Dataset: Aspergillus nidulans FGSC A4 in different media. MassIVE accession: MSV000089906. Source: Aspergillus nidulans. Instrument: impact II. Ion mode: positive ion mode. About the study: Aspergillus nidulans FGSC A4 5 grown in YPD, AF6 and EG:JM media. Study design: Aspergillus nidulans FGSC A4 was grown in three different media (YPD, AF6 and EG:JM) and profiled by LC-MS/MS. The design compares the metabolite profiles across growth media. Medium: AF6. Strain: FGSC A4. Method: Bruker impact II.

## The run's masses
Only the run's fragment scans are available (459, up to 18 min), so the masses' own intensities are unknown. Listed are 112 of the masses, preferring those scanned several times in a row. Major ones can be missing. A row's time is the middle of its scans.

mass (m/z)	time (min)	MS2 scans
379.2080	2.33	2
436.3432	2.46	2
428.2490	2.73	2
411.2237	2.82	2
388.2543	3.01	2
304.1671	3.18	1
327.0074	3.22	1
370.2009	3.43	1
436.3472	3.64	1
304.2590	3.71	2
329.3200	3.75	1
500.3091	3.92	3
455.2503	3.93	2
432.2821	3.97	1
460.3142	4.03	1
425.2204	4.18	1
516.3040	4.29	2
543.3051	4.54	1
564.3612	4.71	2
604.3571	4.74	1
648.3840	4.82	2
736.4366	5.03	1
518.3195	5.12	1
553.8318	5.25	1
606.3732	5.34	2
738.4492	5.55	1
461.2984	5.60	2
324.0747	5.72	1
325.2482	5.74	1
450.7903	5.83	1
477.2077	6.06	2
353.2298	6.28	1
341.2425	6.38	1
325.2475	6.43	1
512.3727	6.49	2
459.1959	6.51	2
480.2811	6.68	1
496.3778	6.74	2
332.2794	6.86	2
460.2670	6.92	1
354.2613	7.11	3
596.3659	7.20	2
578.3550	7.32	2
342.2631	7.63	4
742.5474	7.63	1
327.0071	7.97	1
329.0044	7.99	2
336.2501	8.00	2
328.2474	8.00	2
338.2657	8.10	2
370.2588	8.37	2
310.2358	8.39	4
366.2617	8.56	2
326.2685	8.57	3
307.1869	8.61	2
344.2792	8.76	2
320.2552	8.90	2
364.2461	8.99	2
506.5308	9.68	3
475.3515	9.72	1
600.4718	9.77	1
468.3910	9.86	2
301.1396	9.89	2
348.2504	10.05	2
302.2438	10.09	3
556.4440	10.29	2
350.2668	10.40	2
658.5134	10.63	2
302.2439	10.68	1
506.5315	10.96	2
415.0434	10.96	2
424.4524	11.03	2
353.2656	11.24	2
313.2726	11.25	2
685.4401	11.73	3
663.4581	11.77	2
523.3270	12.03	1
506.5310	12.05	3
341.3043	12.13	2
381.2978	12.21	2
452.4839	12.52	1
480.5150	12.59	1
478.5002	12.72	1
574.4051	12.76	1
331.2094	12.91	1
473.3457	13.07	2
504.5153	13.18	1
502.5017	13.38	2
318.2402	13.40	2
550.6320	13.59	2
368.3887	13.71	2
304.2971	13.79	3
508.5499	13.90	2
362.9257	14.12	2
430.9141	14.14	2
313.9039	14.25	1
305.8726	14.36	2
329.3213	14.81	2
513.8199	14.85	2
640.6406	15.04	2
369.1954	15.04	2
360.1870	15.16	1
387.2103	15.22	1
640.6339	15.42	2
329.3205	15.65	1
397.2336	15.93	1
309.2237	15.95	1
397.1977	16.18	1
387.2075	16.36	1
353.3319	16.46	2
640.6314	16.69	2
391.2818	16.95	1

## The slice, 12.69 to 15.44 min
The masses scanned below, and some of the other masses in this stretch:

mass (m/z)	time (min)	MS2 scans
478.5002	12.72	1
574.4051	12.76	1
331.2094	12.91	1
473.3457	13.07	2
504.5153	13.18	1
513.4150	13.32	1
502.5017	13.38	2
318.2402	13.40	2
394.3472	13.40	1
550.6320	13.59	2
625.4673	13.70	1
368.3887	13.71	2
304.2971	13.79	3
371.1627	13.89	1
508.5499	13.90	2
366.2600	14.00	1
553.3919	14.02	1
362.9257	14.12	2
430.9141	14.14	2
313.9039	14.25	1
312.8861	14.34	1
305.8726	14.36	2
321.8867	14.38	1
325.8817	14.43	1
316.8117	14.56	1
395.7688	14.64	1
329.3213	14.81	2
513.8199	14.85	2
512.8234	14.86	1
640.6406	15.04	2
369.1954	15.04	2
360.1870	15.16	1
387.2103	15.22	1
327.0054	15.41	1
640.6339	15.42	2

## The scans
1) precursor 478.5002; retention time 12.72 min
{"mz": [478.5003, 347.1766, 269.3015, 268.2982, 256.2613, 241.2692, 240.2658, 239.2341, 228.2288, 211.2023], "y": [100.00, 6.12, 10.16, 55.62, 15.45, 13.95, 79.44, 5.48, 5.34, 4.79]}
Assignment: Tentative composition C32H64NO+.

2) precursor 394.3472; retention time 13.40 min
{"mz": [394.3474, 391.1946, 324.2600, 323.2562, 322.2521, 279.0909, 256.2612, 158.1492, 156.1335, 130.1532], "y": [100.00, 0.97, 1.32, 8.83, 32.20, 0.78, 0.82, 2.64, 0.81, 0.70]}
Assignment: Tentatively DODPA, CC(C)(C)CC(C)(C)c1ccc(Nc2ccc(C(C)(C)CC(C)(C)C)cc2)cc1 or a related isomer (C28H43N, [M+H]+). Confidence 0.52.
Assigned peaks: m/z 322.2521 C23H32N+ (loss of C5H12); m/z 394.3474 C28H44N+ precursor
Structure candidates for C28H43N [M+H]+, most likely first: DODPA, CC(C)(C)CC(C)(C)c1ccc(Nc2ccc(C(C)(C)CC(C)(C)C)cc2)cc1 0.20; not listed 0.80

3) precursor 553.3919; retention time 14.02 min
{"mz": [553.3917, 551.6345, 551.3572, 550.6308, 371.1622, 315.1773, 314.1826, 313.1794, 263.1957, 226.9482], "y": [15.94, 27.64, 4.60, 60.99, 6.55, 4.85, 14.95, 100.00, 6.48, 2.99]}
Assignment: Tentative composition C30H58NaO5S+.

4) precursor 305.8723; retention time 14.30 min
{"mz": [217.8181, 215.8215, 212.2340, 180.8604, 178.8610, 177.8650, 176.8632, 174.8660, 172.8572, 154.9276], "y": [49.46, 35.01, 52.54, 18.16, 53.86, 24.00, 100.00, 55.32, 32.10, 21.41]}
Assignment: Reads as inorganic or metal-containing ion. Confidence 0.80.

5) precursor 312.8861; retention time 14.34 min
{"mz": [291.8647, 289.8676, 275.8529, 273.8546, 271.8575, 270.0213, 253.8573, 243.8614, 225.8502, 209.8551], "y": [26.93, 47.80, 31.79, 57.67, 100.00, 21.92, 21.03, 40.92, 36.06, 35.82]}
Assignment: Reads as inorganic or metal-containing ion. Confidence 0.65.

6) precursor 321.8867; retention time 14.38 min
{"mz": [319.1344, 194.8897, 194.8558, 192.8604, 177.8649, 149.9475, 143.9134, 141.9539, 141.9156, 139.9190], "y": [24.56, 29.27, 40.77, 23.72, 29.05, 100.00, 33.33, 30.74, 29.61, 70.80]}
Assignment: Reads as inorganic or metal-containing ion. Confidence 0.65.

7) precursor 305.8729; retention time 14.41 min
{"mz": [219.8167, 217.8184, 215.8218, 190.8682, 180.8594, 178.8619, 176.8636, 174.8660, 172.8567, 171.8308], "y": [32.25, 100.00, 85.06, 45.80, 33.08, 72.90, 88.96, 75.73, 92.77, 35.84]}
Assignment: Reads as inorganic or metal-containing ion. Confidence 0.80.

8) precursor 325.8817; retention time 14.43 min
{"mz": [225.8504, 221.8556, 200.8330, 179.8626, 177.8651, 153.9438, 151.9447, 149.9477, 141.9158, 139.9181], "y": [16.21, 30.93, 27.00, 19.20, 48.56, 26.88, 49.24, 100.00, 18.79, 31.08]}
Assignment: Reads as inorganic or metal-containing ion. Confidence 0.65.

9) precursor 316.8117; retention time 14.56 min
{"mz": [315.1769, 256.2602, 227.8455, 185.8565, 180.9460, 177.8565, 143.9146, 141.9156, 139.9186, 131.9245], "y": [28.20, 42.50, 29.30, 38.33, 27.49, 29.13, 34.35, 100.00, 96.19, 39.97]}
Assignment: Reads as inorganic or metal-containing ion. Confidence 0.65.

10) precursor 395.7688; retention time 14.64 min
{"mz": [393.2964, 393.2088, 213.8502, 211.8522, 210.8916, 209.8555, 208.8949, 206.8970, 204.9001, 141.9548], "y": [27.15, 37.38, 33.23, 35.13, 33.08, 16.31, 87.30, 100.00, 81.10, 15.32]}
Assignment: Reads as inorganic or metal-containing ion. Confidence 0.80.

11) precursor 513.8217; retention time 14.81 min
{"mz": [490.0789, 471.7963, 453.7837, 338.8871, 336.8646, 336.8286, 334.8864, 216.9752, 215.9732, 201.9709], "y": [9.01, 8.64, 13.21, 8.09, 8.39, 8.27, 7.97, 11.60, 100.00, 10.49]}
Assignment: Reads as inorganic or metal-containing ion. Confidence 0.65.

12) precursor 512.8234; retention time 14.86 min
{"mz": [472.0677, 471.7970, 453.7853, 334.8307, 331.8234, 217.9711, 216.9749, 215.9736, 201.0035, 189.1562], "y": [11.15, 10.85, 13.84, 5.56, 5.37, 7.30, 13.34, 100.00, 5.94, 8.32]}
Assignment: Reads as inorganic or metal-containing ion. Confidence 0.65.

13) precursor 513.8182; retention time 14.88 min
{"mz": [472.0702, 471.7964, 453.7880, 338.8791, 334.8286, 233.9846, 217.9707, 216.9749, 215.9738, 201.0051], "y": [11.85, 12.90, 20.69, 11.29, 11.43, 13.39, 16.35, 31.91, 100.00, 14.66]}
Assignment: Reads as inorganic or metal-containing ion. Confidence 0.65.

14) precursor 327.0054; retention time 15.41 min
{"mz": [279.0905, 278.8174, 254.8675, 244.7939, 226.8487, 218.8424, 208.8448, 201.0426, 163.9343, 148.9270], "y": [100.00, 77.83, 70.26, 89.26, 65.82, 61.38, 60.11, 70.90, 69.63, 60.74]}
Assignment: Reads as inorganic or metal-containing ion. Confidence 0.65.

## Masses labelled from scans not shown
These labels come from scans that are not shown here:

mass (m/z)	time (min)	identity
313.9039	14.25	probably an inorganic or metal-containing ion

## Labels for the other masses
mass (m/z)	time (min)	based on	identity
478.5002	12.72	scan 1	tentatively C32H64NO+
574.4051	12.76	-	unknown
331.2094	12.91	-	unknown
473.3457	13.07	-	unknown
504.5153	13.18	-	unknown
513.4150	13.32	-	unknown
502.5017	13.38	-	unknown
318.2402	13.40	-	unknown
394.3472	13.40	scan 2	tentatively DODPA or an isomer, C28H43N [M+H]+, usually a lab contaminant
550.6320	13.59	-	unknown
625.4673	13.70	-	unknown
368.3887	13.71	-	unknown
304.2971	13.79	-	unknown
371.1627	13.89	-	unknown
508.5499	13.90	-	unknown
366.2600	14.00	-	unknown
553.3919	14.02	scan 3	tentatively C30H58NaO5S+
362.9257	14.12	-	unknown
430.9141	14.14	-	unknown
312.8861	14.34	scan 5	probably an inorganic or metal-containing ion
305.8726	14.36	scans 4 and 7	probably an inorganic or metal-containing ion
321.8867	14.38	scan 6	probably an inorganic or metal-containing ion
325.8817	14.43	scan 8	probably an inorganic or metal-containing ion
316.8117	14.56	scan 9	probably an inorganic or metal-containing ion
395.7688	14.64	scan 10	probably an inorganic or metal-containing ion
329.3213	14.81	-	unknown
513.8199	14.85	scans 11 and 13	probably an inorganic or metal-containing ion
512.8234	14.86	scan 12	probably an inorganic or metal-containing ion
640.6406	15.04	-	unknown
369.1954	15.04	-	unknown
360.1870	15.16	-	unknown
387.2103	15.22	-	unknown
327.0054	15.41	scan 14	probably an inorganic or metal-containing ion
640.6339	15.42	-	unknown